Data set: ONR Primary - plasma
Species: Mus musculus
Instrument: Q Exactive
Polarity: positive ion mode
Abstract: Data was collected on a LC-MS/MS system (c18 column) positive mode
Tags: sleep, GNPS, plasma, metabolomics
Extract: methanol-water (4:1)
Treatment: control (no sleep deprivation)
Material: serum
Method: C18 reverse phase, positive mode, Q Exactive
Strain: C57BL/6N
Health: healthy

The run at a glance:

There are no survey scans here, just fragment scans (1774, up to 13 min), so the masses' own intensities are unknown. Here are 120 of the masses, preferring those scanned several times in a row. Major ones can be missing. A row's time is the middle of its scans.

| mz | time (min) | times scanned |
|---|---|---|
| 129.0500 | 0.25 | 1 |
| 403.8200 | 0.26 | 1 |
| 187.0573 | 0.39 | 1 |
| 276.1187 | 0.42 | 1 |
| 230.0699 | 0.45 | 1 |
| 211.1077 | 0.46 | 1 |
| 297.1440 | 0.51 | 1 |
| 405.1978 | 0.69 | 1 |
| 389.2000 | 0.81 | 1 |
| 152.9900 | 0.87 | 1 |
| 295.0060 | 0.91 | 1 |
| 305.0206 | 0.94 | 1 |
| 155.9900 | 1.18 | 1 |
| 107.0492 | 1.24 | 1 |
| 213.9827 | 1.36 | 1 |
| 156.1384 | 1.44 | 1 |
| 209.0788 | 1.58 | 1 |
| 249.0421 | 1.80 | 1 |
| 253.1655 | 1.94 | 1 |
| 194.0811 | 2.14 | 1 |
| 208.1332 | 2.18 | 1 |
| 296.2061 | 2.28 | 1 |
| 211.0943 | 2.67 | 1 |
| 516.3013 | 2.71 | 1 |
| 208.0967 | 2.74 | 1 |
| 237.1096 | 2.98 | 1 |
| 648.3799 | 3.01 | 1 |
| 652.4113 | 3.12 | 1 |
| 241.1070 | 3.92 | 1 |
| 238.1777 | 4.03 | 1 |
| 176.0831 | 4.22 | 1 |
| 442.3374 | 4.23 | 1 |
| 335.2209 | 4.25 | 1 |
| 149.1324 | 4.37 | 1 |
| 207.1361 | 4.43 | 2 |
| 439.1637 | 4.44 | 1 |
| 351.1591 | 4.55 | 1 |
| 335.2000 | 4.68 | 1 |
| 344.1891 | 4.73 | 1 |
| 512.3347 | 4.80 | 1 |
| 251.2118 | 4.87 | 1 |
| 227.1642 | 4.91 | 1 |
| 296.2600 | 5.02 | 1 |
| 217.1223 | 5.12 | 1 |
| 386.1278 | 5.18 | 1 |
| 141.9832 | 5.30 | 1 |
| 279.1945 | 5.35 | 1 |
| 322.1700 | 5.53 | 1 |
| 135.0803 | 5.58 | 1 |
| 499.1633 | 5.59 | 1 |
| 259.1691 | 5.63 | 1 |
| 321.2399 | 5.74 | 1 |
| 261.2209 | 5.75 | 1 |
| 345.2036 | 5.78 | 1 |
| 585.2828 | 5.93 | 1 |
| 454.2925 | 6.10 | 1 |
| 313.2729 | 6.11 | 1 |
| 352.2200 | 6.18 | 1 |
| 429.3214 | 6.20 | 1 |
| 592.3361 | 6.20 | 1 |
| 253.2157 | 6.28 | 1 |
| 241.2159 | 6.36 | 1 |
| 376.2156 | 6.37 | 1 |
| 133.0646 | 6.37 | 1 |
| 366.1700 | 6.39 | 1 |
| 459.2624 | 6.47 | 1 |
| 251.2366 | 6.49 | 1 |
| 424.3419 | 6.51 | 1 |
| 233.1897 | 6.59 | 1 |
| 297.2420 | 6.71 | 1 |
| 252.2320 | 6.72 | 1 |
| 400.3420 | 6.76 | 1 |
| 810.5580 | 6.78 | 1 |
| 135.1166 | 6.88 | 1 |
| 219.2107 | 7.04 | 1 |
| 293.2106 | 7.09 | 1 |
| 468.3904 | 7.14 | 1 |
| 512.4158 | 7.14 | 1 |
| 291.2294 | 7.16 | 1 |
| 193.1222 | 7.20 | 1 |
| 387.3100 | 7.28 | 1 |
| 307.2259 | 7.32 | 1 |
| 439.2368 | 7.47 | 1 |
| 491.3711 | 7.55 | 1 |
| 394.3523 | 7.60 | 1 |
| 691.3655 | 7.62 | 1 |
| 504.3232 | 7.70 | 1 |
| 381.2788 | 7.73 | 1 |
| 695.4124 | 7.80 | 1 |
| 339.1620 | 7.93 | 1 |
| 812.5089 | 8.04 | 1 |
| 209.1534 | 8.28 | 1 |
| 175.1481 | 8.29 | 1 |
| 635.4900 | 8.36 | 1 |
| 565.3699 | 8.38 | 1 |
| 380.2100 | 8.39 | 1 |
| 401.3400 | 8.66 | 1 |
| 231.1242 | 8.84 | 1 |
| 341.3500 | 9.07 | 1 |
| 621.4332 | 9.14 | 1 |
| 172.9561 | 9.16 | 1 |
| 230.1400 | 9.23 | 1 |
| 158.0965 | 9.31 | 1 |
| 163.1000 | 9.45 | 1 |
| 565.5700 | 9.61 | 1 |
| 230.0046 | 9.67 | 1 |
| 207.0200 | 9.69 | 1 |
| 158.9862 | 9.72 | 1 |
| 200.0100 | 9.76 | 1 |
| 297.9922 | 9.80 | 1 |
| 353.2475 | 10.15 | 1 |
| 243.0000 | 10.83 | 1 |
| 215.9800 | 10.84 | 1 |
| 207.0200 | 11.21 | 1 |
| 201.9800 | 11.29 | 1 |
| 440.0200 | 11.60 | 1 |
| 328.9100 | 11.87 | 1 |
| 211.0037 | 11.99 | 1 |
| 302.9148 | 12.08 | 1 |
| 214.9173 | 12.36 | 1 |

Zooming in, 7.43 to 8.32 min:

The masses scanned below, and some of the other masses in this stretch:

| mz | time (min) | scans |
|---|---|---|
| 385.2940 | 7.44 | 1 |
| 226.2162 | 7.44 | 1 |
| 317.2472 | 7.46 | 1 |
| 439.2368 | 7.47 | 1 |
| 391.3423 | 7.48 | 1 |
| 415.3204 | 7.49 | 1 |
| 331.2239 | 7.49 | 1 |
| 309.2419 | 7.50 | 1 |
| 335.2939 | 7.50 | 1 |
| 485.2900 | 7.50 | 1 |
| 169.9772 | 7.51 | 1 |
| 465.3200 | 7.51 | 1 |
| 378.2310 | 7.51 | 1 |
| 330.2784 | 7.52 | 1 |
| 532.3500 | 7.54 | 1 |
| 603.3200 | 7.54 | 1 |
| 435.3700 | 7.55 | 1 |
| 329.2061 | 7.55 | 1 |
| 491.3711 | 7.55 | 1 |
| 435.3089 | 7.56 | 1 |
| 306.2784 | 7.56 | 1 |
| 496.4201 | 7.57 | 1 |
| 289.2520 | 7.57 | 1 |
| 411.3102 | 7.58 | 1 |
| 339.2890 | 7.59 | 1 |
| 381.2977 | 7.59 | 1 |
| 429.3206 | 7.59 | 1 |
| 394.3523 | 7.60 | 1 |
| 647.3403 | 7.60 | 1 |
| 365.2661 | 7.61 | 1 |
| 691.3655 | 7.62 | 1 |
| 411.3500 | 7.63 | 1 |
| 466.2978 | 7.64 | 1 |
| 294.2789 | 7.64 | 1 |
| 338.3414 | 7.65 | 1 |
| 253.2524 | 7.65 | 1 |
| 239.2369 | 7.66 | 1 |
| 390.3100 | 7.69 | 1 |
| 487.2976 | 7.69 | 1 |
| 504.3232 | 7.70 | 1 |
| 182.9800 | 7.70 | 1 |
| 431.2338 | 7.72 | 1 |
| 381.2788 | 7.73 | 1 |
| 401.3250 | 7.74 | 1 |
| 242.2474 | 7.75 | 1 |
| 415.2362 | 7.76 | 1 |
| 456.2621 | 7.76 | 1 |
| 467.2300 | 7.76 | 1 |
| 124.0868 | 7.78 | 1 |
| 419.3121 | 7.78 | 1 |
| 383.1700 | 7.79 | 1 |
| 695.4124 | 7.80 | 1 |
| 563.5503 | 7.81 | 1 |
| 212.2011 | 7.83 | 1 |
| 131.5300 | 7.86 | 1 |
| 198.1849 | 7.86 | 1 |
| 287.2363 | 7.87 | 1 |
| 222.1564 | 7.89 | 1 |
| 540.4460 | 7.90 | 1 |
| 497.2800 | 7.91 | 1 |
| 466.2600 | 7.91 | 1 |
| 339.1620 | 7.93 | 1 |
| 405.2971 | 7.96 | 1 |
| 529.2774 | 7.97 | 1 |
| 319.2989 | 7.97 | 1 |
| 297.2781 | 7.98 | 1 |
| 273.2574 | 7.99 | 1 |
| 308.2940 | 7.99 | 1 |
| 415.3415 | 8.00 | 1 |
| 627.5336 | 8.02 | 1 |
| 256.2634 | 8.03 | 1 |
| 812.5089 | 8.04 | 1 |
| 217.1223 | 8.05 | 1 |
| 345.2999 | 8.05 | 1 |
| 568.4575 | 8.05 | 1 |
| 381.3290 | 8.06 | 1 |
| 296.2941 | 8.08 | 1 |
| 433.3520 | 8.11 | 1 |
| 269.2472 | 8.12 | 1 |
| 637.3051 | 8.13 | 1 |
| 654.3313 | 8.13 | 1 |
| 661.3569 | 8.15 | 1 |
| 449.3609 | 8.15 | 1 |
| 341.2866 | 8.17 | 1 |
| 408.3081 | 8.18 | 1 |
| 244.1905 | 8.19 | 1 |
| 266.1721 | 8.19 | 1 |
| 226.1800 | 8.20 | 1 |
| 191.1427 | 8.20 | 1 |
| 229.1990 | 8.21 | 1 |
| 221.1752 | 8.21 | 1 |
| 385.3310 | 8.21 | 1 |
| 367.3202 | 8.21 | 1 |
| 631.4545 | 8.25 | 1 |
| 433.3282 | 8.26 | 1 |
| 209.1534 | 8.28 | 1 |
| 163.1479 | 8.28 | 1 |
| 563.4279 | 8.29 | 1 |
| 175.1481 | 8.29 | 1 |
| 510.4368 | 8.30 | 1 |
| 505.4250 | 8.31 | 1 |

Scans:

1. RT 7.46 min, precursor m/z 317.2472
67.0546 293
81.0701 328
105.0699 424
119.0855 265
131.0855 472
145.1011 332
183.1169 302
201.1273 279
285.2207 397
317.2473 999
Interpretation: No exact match. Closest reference: FA 20:4;O ([M+H-H2O]+ 303.2319), shifted by +14.0157 (+CH2). Ion formula C21H33O2+. Suggests one more CH2 (methylated form or homolog). The scaffold is a hypothesis.
Annotated peaks: 67.0546: C5H7+; 81.0701: C6H9+; 105.0699: C8H9+; 119.0855: C9H11+ (C12H22O2 lost); 131.0855: C10H11+ (C11H22O2 lost); 145.1011: C11H13+ (C10H20O2 lost); 201.1273: C14H17O+ (C7H16O lost); 285.2207: C20H29O+ (CH4O lost); 317.2473: precursor

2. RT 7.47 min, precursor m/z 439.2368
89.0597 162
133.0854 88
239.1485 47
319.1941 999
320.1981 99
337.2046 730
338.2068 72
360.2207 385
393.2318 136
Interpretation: Losses from the precursor: CH2O2 to 393.2318. Fragments with one fitting formula: 89.0597 C4H9O2+. Commonly read as 89.0597 (polyethylene glycol unit), though other structures fit. Tentative formulas, best first: C21H35N4O4S+, score 0.38.

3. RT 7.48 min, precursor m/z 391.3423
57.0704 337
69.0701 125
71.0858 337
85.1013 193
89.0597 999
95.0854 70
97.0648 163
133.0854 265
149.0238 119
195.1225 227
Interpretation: Tentatively 2-[2-[2-(2-tetradecoxyethoxy)ethoxy]ethoxy]ethanol, CCCCCCCCCCCCCCOCCOCCOCCOCCO or a related isomer (C22H46O5, [M+H]+). Estimated probability 0.63. Class: Organooxygen compounds.
Annotated peaks: 57.0704: C4H9+; 69.0701: C5H9+; 71.0858: C5H11+; 85.1013: C6H13+; 95.0854: C7H11+; 97.0648: C6H9O+; 195.1225: C8H19O5+ (C14H28 lost)

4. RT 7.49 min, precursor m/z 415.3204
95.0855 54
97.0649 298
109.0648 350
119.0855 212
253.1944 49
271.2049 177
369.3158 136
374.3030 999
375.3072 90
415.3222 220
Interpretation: Best ion formula, uncertain: C27H43O3+. Estimated probability 0.65. Class: Steroids and steroid derivatives.
Annotated peaks: 95.0855: C7H11+; 97.0649: C6H9O+; 109.0648: C7H9O+; 119.0855: C9H11+; 253.1944: C19H25+ (C8H18O3 lost); 271.2049: C19H27O+ (C8H16O2 lost); 369.3158: C26H41O+ (CH2O2 lost); 415.3222: precursor
Possible structures for C27H42O3 [M+H]+ (probability): 0.25 Delta4-dafachronate, CC(CCCC(C)C1CCC2C3CCC4=CC(=O)CCC4(C)C3CCC12C)C(=O)O; 0.05 CCCCC(C)C1CC2=CC(=O)CCC2(C)C2CCC3(C)C(OC(C)=O)CCC3C12; 0.04 CC(C)CCCC(C(=O)O)C1CCC2C3CCC4=CC(=O)CCC4(C)C3CCC12C (in silico); 0.66 other

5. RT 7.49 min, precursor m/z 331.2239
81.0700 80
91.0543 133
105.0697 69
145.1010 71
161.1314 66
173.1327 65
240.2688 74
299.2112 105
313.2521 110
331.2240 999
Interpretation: The ion is C19H32NaO3+. Another ion of the same compound would help confirm this. Estimated probability 0.96.
Annotated peaks: 81.0700: C6H9+; 91.0543: C7H7+; 105.0697: C8H9+; 145.1010: C11H13+; 173.1327: C13H17+; 331.2240: precursor

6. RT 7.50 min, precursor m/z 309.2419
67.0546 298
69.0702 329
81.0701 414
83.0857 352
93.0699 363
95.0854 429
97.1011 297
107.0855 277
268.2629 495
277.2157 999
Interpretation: The ion is C19H33O3+. Estimated probability 0.99. Class: Fatty Acyls.
Annotated peaks: 67.0546: C5H7+; 69.0702: C5H9+; 81.0701: C6H9+; 83.0857: C6H11+; 93.0699: C7H9+; 95.0854: C7H11+; 97.1011: C7H13+; 107.0855: C8H11+; 277.2157: C18H29O2+ (CH4O lost)

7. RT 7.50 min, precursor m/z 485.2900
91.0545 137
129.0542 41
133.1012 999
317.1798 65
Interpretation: Likely CCCc1ccc(C2OC(C(O)CO)C3OC(c4ccc(CCC)cc4)OC(CCC)C3O2)cc1 (C29H40O6, [M+H]+). Estimated probability 0.85. Class: Benzene and substituted derivatives.
Annotated peaks: 91.0545: C7H7+ benzyl/tropylium; 129.0542: C6H9O3+; 133.1012: C10H13+
Possible structures for C29H40O6 [M+H]+ (probability): 0.85 CCCc1ccc(C2OC(C(O)CO)C3OC(c4ccc(CCC)cc4)OC(CCC)C3O2)cc1; 0.15 other

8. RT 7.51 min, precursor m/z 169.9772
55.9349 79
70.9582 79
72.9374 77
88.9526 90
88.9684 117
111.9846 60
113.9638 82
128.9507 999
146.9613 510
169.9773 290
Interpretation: Reads as inorganic or metal-containing ion. Estimated probability 0.80.

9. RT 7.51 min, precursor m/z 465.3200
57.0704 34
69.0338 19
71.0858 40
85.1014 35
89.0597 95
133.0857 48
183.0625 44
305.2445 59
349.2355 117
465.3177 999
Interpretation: Best ion formula, uncertain: C25H46NaO6+. A better scan would help confirm this. Estimated probability 0.63.
Annotated peaks: 57.0704: C4H9+; 69.0338: C4H5O+; 71.0858: C5H11+; 85.1014: C6H13+; 183.0625: C7H12NaO4+; 305.2445: C18H34NaO2+ (C7H12O4 lost); 349.2355: C19H34NaO4+ (C6H12O2 lost); 465.3177: precursor

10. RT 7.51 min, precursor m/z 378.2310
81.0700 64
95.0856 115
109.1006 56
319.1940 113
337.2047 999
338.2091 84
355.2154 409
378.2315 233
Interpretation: Fragments with one fitting formula: 109.1006 C8H13+, 95.0856 C7H11+, 81.0700 C6H9+.

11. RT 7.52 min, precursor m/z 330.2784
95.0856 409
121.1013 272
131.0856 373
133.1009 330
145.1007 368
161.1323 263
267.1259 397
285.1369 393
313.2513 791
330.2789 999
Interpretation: The ion is C22H36NO+. Estimated probability 0.99.
Annotated peaks: 95.0856: C7H11+; 121.1013: C9H13+; 131.0856: C10H11+ (C12H25NO lost); 133.1009: C10H13+ (C12H23NO lost); 145.1007: C11H13+ (C11H23NO lost); 161.1323: C12H17+ (C10H19NO lost); 313.2513: C22H33O+ (NH3 lost); 330.2789: precursor

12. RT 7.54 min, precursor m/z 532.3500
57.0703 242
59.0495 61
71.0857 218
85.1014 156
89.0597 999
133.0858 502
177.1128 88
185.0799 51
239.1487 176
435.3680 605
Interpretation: Tentatively CCCCCCCCCCCCCCOCCOCCOCCOCCOCCOS(=O)(=O)O or a related isomer (C24H50O9S, [M+NH4]+). Estimated probability 0.68. Class: Organic sulfuric acids and derivatives.
Annotated peaks: 57.0703: C4H9+; 59.0495: C3H7O+; 71.0857: C5H11+; 85.1014: C6H13+; 89.0597: C4H9O2+; 133.0858: C6H13O3+; 177.1128: C8H17O4+; 185.0799: C9H13O4+; 239.1487: C10H23O6+; 435.3680: C24H51O6+ (H3NO3S lost)

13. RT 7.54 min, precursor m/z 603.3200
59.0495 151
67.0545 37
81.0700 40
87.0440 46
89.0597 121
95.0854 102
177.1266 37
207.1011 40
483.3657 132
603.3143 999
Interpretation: Fragments with one fitting formula: 95.0854 C7H11+, 89.0597 C4H9O2+, 87.0440 C4H7O2+, 81.0700 C6H9+, 67.0545 C5H7+, 59.0495 C3H7O+. Commonly read as 89.0597 (polyethylene glycol unit), though other structures fit.

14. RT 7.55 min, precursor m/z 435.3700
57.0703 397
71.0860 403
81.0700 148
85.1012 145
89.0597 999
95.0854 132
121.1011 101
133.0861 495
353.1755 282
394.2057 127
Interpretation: Ion C24H51O6+, likely [M+H]+ of C24H50O6; structure open. Estimated probability 0.93. Class: Organooxygen compounds.
Annotated peaks: 57.0703: C4H9+; 71.0860: C5H11+; 81.0700: C6H9+; 85.1012: C6H13+; 95.0854: C7H11+; 121.1011: C9H13+
Possible structures for C24H50O6 [M+H]+ (probability): 0.49 CCCCCCCCCCCCCCOCCOCCOCCOCCOCCO; 0.51 other

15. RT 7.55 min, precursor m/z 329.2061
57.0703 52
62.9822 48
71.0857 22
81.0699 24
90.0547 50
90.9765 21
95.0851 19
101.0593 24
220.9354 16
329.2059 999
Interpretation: Fragments with one fitting formula: 95.0851 C7H11+, 90.0547 C3H8NO2+, 81.0699 C6H9+, 71.0857 C5H11+, 57.0703 C4H9+.

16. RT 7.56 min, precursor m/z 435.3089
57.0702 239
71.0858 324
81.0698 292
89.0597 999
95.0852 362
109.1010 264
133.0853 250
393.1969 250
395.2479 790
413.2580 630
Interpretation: Fragments with one fitting formula: 109.1010 C8H13+, 95.0852 C7H11+, 89.0597 C4H9O2+, 81.0698 C6H9+, 71.0858 C5H11+, 57.0702 C4H9+. Commonly read as 89.0597 (polyethylene glycol unit), though other structures fit.

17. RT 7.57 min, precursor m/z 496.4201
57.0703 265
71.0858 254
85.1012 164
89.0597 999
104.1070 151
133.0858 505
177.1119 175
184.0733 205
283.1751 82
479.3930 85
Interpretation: Tentatively 3,6,9,12,15,18-Hexaoxadotriacontan-1-ol, CCCCCCCCCCCCCCOCCOCCOCCOCCOCCOCCO or a related isomer (C26H54O7, [M+NH4]+). Estimated probability 0.57. Class: Organooxygen compounds.
Annotated peaks: 57.0703: C4H9+; 71.0858: C5H11+; 85.1012: C6H13+; 283.1751: C12H27O7+; 479.3930: C26H55O7+ (NH3 lost)

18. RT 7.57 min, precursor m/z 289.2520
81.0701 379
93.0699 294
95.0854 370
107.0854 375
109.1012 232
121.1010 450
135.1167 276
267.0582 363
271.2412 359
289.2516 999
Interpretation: The ion is C20H33O+. Estimated probability 1.00. Class: Fatty Acyls.
Annotated peaks: 81.0701: C6H9+; 93.0699: C7H9+ (C13H24O lost); 95.0854: C7H11+ (C13H22O lost); 107.0854: C8H11+ (C12H22O lost); 109.1012: C8H13+ (C12H20O lost); 121.1010: C9H13+ (C11H20O lost); 135.1167: C10H15+ (C10H18O lost); 271.2412: C20H31+ (H2O lost); 289.2516: precursor

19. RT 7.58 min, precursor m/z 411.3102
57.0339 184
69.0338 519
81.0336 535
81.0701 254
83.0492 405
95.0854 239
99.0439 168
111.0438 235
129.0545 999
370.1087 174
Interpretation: Tentatively Sorbitan monooleate, CCCCCCCCC=CCCCCCCCC(=O)OCC(O)C1OCC(O)C1O or a related isomer (C24H44O6, [M+H-H2O]+). Estimated probability 0.52.
Annotated peaks: 57.0339: C3H5O+; 69.0338: C4H5O+; 81.0336: C5H5O+; 81.0701: C6H9+; 83.0492: C5H7O+; 95.0854: C7H11+; 99.0439: C5H7O2+; 111.0438: C6H7O2+; 129.0545: C6H9O3+
Possible structures (probability): 0.42 Sorbitan monooleate, CCCCCCCCC=CCCCCCCCC(=O)OCC(O)C1OCC(O)C1O as [M+H-H2O]+; 0.22 CCCCCCCCC=CCCCCCCCC(=O)OC1COC2C(O)COC12 as [M+H]+; 0.05 CCCCCCCCC=CCCCCCCCC(=O)OC(CO)C1OCC(O)C1O as [M+H-H2O]+; 0.31 other

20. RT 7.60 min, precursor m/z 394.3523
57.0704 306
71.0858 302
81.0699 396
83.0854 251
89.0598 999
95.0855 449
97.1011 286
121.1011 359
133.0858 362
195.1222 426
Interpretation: Ion C21H48NO5+, likely [M+NH4]+ of C21H44O5; structure open. Estimated probability 0.96. Class: Organooxygen compounds.
Annotated peaks: 57.0704: C4H9+; 71.0858: C5H11+; 81.0699: C6H9+; 83.0854: C6H11+; 95.0855: C7H11+; 97.1011: C7H13+; 121.1011: C9H13+; 195.1222: C8H19O5+ (C13H29N lost)
Possible structures for C21H44O5 [M+NH4]+ (probability): 0.13 2-[2-[2-(2-tridecoxyethoxy)ethoxy]ethoxy]ethanol, CCCCCCCCCCCCCOCCOCCOCCOCCO; 0.87 other

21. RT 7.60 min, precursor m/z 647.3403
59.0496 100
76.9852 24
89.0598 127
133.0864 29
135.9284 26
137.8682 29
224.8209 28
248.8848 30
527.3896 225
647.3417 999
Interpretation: Fragments with one fitting formula: 133.0864 C6H13O3+, 89.0598 C4H9O2+, 59.0496 C3H7O+. Commonly read as 89.0598 (polyethylene glycol unit), though other structures fit.

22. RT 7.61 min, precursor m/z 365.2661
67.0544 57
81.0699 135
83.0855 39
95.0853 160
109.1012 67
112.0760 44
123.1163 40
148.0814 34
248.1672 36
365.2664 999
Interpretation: Best ion formula, uncertain: C20H38NaO4+. Another ion of the same compound would help confirm this. Estimated probability 0.61.
Annotated peaks: 67.0544: C5H7+; 81.0699: C6H9+; 83.0855: C6H11+; 95.0853: C7H11+; 109.1012: C8H13+; 123.1163: C9H15+; 365.2664: precursor

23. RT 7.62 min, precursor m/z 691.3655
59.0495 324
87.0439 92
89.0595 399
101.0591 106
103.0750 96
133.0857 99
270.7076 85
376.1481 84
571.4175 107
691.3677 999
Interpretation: Tentative formulas, best first: C35H56NaO12+, score 0.52. Top candidate: [M+Na]+ of C35H56O12. Under C35H56NaO12+: fragment formulas: 133.0857 C6H13O3+, 103.0750 C5H11O2+, 101.0591 C5H9O2+, 89.0595 C4H9O2+, 87.0439 C4H7O2+, 59.0495 C3H7O+.

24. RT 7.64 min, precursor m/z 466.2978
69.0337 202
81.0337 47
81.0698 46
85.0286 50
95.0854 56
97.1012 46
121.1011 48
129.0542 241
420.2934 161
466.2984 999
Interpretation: The ion is best explained as C26H44NO4S+.
Annotated peaks: 69.0337: C4H5O+; 81.0337: C5H5O+; 81.0698: C6H9+; 85.0286: C4H5O2+; 95.0854: C7H11+; 97.1012: C7H13+; 121.1011: C9H13+; 129.0542: C6H9O3+; 420.2934: C25H42NO2S+ (CH2O2 lost); 466.2984: precursor

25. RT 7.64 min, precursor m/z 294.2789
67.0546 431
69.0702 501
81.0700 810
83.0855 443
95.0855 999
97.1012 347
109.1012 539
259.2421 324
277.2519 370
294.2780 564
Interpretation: Best ion formula, uncertain: C19H36NO+. Another ion of the same compound would help confirm this. Estimated probability 0.79.
Annotated peaks: 67.0546: C5H7+; 69.0702: C5H9+; 81.0700: C6H9+; 83.0855: C6H11+; 95.0855: C7H11+ (C12H25NO lost); 97.1012: C7H13+ (C12H23NO lost); 109.1012: C8H13+ (C11H23NO lost); 259.2421: C19H31+ (H2O + NH3 lost); 277.2519: C19H33O+ (NH3 lost); 294.2780: precursor

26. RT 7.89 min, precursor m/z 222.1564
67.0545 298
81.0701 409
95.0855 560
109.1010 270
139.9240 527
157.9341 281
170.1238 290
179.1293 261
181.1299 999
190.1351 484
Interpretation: Fragments with one fitting formula: 109.1010 C8H13+, 95.0855 C7H11+, 81.0701 C6H9+, 67.0545 C5H7+.

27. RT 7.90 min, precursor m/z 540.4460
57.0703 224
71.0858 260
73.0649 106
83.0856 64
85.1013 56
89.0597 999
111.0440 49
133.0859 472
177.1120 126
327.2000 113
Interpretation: Ion C28H62NO8+, likely [M+NH4]+ of C28H58O8; structure open. Estimated probability 0.97. Class: Organooxygen compounds.
Annotated peaks: 57.0703: C4H9+; 71.0858: C5H11+; 73.0649: C4H9O+; 83.0856: C6H11+; 85.1013: C6H13+; 111.0440: C6H7O2+; 327.2000: C14H31O8+
Possible structures for C28H58O8 [M+NH4]+ (probability): 0.48 CCCCCCCCCCCCCCOCCOCCOCCOCCOCCOCCOCCO; 0.52 other

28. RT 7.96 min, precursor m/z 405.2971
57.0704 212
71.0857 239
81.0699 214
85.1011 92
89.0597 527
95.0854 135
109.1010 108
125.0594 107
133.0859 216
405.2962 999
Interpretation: The ion is C23H42NaO4+. Another ion of the same compound would help confirm this. Estimated probability 0.96.
Annotated peaks: 57.0704: C4H9+; 71.0857: C5H11+; 81.0699: C6H9+; 85.1011: C6H13+; 95.0854: C7H11+; 109.1010: C8H13+; 125.0594: C7H9O2+; 405.2962: precursor

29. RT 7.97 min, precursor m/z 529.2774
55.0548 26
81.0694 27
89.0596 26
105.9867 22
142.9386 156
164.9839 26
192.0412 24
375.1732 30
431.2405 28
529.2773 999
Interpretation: Fragments with one fitting formula: 89.0596 C4H9O2+, 81.0694 C6H9+, 55.0548 C4H7+. Commonly read as 89.0596 (polyethylene glycol unit), though other structures fit.

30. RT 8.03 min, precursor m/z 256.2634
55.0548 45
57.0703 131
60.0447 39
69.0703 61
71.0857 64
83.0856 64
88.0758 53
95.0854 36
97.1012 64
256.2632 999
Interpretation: The ion is C16H34NO+. Estimated probability 1.00.
Annotated peaks: 55.0548: C4H7+; 57.0703: C4H9+ (C12H25NO lost); 60.0447: C2H6NO+ (C14H28 lost); 69.0703: C5H9+ (C11H25NO lost); 71.0857: C5H11+ (C11H23NO lost); 83.0856: C6H11+ (C10H23NO lost); 88.0758: C4H10NO+ (C12H24 lost); 95.0854: C7H11+; 97.1012: C7H13+ (C9H21NO lost); 256.2632: precursor

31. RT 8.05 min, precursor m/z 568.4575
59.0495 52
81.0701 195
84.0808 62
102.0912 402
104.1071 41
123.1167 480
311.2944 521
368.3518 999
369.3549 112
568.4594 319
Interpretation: The ion is C33H62NO6+. Estimated probability 0.99. Class: Fatty Acyls.
Annotated peaks: 59.0495: C3H7O+; 81.0701: C6H9+; 84.0808: C5H10N+; 102.0912: C5H12NO+; 104.1071: C5H14NO+; 123.1167: C9H15+; 311.2944: C20H39O2+; 368.3518: C23H46NO2+; 568.4594: precursor

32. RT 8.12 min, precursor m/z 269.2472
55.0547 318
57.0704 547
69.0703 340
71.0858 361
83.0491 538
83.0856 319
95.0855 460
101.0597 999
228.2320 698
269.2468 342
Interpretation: The ion is C17H33O2+. Estimated probability 1.00.
Annotated peaks: 55.0547: C4H7+; 57.0704: C4H9+; 69.0703: C5H9+; 71.0858: C5H11+ (C12H22O2 lost); 83.0491: C5H7O+ (C12H26O lost); 83.0856: C6H11+ (C11H22O2 lost); 95.0855: C7H11+ (C10H22O2 lost); 101.0597: C5H9O2+ (C12H24 lost); 269.2468: precursor

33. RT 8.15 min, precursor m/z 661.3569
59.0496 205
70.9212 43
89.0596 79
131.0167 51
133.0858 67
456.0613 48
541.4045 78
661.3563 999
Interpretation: Fragments with one fitting formula: 133.0858 C6H13O3+, 89.0596 C4H9O2+, 59.0496 C3H7O+. Commonly read as 133.0858 (polyethylene glycol unit), 89.0596 (polyethylene glycol unit), though other structures fit.

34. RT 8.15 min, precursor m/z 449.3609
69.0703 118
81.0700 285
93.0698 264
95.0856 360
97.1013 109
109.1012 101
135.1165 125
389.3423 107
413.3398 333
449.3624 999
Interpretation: The ion is C28H49O4+. Estimated probability 0.98.
Annotated peaks: 69.0703: C5H9+; 81.0700: C6H9+; 93.0698: C7H9+; 95.0856: C7H11+; 97.1013: C7H13+; 109.1012: C8H13+; 135.1165: C10H15+; 389.3423: C26H45O2+ (C2H4O2 lost); 413.3398: C28H45O2+ (2 H2O lost); 449.3624: precursor

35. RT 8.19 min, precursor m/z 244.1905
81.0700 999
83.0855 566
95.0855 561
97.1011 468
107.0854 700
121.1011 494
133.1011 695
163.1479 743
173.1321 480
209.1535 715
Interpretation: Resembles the [M+H]+ spectrum of Brassylic acid (O=C(O)CCCCCCCCCCCC(=O)O, m/z 245.1747); the precursor differs by +HN -O. Likely C13H25NO3, observed as [M+H]+. Probably O replaced by NH (such as acid to amide); the site is not known. The formula is firmer than the structure.
Annotated peaks: 81.0700: C6H9+ (C7H17NO3 lost); 83.0855: C6H11+ (C7H15NO3 lost); 95.0855: C7H11+ (C6H15NO3 lost); 97.1011: C7H13+ (C6H13NO3 lost); 107.0854: C8H11+; 121.1011: C9H13+; 163.1479: C12H19+; 173.1321: C13H17+; 209.1535: C13H21O2+ (H2O + NH3 lost)

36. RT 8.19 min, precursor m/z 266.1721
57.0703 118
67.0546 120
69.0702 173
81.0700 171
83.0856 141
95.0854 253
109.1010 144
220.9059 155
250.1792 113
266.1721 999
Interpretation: Comes out with scan 35, and the two masses fit one molecule, C13H25NO3, as [M+H]+ there and [M+Na]+ here. That would make the ion C13H25NNaO3+.
Annotated peaks: 57.0703: C4H9+; 67.0546: C5H7+ (C8H18NNaO3 lost); 69.0702: C5H9+ (C8H16NNaO3 lost); 81.0700: C6H9+ (C7H16NNaO3 lost); 83.0856: C6H11+ (C7H14NNaO3 lost); 95.0854: C7H11+ (C6H14NNaO3 lost); 109.1010: C8H13+ (C5H12NNaO3 lost); 266.1721: precursor

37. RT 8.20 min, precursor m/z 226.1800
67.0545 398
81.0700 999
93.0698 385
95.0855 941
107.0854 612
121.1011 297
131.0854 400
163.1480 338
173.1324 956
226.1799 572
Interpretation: Comes out with scan 35, and together they fit one molecule, C13H25NO3, as [M+H]+ there and [M+H-H2O]+ here. So this ion is probably C13H24NO2+.
Annotated peaks: 81.0700: C6H9+ (C7H15NO2 lost); 93.0698: C7H9+ (C6H15NO2 lost); 95.0855: C7H11+ (C6H13NO2 lost); 107.0854: C8H11+ (C5H13NO2 lost); 121.1011: C9H13+ (C4H11NO2 lost); 131.0854: C10H11+; 163.1480: C12H19+ (CH5NO2 lost); 173.1324: C13H17+ (2 H2O + NH3 lost); 226.1799: precursor

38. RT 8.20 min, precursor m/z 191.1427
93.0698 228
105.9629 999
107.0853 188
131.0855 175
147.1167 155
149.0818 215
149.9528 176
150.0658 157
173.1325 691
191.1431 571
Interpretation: Best ion formula, uncertain: C13H19O+.

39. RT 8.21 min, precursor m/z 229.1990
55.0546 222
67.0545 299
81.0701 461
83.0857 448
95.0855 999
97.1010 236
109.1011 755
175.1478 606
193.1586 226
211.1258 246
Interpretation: The ion is C13H26NO2+. The selected precursor is its M+1 isotope peak. Estimated probability 0.98.

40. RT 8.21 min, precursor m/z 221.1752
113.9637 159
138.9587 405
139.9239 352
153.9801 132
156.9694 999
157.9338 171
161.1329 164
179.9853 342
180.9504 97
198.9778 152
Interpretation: No annotation.

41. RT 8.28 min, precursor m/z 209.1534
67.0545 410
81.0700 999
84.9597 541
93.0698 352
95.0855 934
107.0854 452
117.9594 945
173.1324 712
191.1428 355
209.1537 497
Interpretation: The ion is C13H21O2+. Estimated probability 1.00.
Annotated peaks: 67.0545: C5H7+ (C8H14O2 lost); 81.0700: C6H9+ (C7H12O2 lost); 93.0698: C7H9+ (C6H12O2 lost); 95.0855: C7H11+ (C6H10O2 lost); 107.0854: C8H11+ (C5H10O2 lost); 173.1324: C13H17+ (2 H2O lost); 191.1428: C13H19O+ (H2O lost); 209.1537: precursor

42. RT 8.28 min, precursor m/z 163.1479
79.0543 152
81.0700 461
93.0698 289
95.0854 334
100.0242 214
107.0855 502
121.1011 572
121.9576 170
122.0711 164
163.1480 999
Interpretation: The ion is C12H19+. Estimated probability 0.99.
Annotated peaks: 79.0543: C6H7+ (C6H12 lost); 81.0700: C6H9+ (C6H10 lost); 93.0698: C7H9+ (C5H10 lost); 95.0854: C7H11+ (C5H8 lost); 107.0855: C8H11+ (C4H8 lost); 121.1011: C9H13+ (C3H6 lost); 163.1480: precursor

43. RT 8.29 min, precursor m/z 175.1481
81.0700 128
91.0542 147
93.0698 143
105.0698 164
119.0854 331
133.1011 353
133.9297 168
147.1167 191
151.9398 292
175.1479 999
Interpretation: The ion is C13H19+. Estimated probability 1.00.
Annotated peaks: 81.0700: C6H9+ (C7H10 lost); 91.0542: C7H7+ (C6H12 lost); 93.0698: C7H9+ (C6H10 lost); 105.0698: C8H9+ (C5H10 lost); 119.0854: C9H11+ (C4H8 lost); 133.1011: C10H13+ (C3H6 lost); 147.1167: C11H15+ (C2H4 lost); 175.1479: precursor

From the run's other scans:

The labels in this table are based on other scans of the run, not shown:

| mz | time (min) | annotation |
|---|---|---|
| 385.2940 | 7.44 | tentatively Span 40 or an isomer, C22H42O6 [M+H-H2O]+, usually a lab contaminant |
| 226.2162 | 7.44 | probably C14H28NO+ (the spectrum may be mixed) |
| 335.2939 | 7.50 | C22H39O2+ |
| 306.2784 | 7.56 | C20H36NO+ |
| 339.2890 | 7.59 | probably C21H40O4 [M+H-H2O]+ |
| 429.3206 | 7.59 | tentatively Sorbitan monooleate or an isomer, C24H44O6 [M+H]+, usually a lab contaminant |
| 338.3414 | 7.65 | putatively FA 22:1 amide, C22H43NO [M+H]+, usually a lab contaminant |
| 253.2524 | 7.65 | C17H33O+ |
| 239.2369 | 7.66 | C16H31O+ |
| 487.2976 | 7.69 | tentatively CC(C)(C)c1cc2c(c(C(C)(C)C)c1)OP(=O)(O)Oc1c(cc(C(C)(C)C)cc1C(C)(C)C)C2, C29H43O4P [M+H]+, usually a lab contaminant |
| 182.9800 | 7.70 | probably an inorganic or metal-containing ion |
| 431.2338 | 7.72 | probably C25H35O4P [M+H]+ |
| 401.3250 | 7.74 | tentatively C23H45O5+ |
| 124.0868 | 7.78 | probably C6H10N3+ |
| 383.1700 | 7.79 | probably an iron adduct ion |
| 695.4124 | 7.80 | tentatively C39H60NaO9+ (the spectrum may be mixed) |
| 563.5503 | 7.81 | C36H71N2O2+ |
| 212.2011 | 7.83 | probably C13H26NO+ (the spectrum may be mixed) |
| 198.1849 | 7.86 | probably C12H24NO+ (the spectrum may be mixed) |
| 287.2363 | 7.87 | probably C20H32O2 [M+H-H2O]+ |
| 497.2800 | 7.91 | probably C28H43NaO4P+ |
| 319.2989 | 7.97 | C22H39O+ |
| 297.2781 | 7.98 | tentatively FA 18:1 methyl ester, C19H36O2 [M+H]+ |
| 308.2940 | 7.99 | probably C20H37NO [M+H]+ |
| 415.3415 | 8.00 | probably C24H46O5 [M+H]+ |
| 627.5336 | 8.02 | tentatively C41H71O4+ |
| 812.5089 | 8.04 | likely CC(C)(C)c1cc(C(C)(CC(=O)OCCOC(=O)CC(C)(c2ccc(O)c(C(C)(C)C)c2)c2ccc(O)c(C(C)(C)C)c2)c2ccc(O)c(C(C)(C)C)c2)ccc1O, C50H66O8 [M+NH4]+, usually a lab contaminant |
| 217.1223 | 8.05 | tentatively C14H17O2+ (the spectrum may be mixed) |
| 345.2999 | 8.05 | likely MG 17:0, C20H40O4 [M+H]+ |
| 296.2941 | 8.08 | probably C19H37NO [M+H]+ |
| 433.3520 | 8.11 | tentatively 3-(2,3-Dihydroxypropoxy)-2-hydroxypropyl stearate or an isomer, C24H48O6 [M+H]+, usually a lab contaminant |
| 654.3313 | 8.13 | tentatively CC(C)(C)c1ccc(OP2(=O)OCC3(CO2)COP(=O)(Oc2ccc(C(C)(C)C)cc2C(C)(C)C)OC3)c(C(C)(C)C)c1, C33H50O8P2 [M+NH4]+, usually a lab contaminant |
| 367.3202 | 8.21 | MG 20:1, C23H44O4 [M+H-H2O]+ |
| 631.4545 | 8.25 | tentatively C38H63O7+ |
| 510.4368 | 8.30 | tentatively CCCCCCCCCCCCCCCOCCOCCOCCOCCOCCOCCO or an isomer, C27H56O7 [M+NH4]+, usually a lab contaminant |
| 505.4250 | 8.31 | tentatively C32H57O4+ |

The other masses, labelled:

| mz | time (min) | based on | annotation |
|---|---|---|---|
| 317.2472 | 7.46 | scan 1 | C21H33O2+ |
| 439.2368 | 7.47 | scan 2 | no label |
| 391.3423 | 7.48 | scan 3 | tentatively 2-[2-[2-(2-tetradecoxyethoxy)ethoxy]ethoxy]ethanol or an isomer, C22H46O5 [M+H]+, usually a lab contaminant |
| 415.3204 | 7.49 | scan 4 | tentatively C27H43O3+ |
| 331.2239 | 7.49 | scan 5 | probably C19H32NaO3+ |
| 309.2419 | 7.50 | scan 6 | C19H33O3+ |
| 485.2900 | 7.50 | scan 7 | likely CCCc1ccc(C2OC(C(O)CO)C3OC(c4ccc(CCC)cc4)OC(CCC)C3O2)cc1, C29H40O6 [M+H]+ |
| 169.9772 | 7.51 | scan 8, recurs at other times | probably an inorganic or metal-containing ion (perhaps background, or a peak's tail) |
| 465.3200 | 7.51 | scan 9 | tentatively C25H46NaO6+ |
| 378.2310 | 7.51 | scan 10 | no label |
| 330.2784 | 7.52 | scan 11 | C22H36NO+ |
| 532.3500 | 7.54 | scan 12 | tentatively CCCCCCCCCCCCCCOCCOCCOCCOCCOCCOS(=O)(=O)O or an isomer, C24H50O9S [M+NH4]+, usually a lab contaminant |
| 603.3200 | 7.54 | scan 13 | no label |
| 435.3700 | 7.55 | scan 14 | probably C24H50O6 [M+H]+ |
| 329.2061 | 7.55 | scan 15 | no label |
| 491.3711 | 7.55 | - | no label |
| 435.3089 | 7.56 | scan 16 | no label |
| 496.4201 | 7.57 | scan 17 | tentatively 3,6,9,12,15,18-Hexaoxadotriacontan-1-ol or an isomer, C26H54O7 [M+NH4]+, usually a lab contaminant |
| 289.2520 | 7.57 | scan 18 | C20H33O+ |
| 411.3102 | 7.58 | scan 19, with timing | probably [M+H-H2O]+ of the molecule that gives 429.3206 (tentatively Sorbitan monooleate or an isomer), usually a lab contaminant |
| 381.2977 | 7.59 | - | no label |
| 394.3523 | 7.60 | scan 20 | probably C21H44O5 [M+NH4]+ |
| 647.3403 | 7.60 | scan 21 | no label |
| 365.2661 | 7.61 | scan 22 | tentatively C20H38NaO4+ |
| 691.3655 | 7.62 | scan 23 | no label |
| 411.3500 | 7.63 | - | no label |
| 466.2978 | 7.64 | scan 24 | C26H44NO4S+ |
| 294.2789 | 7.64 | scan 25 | tentatively C19H36NO+ |
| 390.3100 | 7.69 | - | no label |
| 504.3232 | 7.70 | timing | probably [M+NH4]+ of the molecule that gives 487.2976 (C29H43O4P), usually a lab contaminant |
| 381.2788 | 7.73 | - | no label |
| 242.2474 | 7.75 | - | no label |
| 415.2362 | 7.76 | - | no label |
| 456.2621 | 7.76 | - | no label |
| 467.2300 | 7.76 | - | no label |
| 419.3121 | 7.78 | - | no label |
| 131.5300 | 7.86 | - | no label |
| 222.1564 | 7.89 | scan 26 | no label |
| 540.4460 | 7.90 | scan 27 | probably C28H58O8 [M+NH4]+ |
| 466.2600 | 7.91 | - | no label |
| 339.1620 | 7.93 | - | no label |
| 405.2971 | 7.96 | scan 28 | probably C23H42NaO4+ |
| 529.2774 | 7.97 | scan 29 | no label |
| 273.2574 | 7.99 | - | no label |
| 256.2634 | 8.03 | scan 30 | C16H34NO+ |
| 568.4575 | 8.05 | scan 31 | C33H62NO6+ |
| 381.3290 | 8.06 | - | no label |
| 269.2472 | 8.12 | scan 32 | C17H33O2+ |
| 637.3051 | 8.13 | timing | probably [M+H]+ of the molecule that gives 654.3313 (C33H50O8P2), usually a lab contaminant |
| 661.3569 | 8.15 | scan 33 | no label |
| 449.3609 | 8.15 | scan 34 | C28H49O4+ |
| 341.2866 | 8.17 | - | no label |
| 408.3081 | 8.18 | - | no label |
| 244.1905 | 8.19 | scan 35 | probably C13H25NO3 [M+H]+ |
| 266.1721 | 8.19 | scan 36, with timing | probably [M+Na]+ of the molecule that gives 244.1905 (C13H25NO3) |
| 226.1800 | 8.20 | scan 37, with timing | probably [M+H-H2O]+ of the molecule that gives 244.1905 (C13H25NO3) |
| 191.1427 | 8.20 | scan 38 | tentatively C13H19O+ |
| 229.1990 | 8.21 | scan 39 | perhaps an isotope peak of C13H26NO2+ |
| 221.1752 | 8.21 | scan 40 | no label |
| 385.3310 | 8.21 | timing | probably [M+H]+ of the molecule that gives 367.3202 (MG 20:1) |
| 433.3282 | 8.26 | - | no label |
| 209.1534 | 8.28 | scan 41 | C13H21O2+ |
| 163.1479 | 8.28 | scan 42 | C12H19+ |
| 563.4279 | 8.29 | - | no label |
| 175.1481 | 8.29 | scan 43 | C13H19+ |

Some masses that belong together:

- At 7.59 min, 2 masses probably come from one molecule, tentatively Sorbitan monooleate or an isomer (C24H44O6), usually a lab contaminant: 429.3206 [M+H]+ and 411.3102 [M+H-H2O]+.
- At 7.69 min, 2 masses probably come from one molecule, tentatively CC(C)(C)c1cc2c(c(C(C)(C)C)c1)OP(=O)(O)Oc1c(cc(C(C)(C)C)cc1C(C)(C)C)C2 (C29H43O4P), usually a lab contaminant: 487.2976 [M+H]+ and 504.3232 [M+NH4]+.
- At 8.13 min, 2 masses probably come from one molecule, tentatively CC(C)(C)c1ccc(OP2(=O)OCC3(CO2)COP(=O)(Oc2ccc(C(C)(C)C)cc2C(C)(C)C)OC3)c(C(C)(C)C)c1 (C33H50O8P2), usually a lab contaminant: 654.3313 [M+NH4]+ and 637.3051 [M+H]+.
- At 8.19 min, 3 masses probably come from one molecule, C13H25NO3: 244.1905 [M+H]+, 266.1721 [M+Na]+ and 226.1800 [M+H-H2O]+.
- At 8.21 min, 2 masses probably come from one molecule, MG 20:1 (C23H44O4): 367.3202 [M+H-H2O]+ and 385.3310 [M+H]+.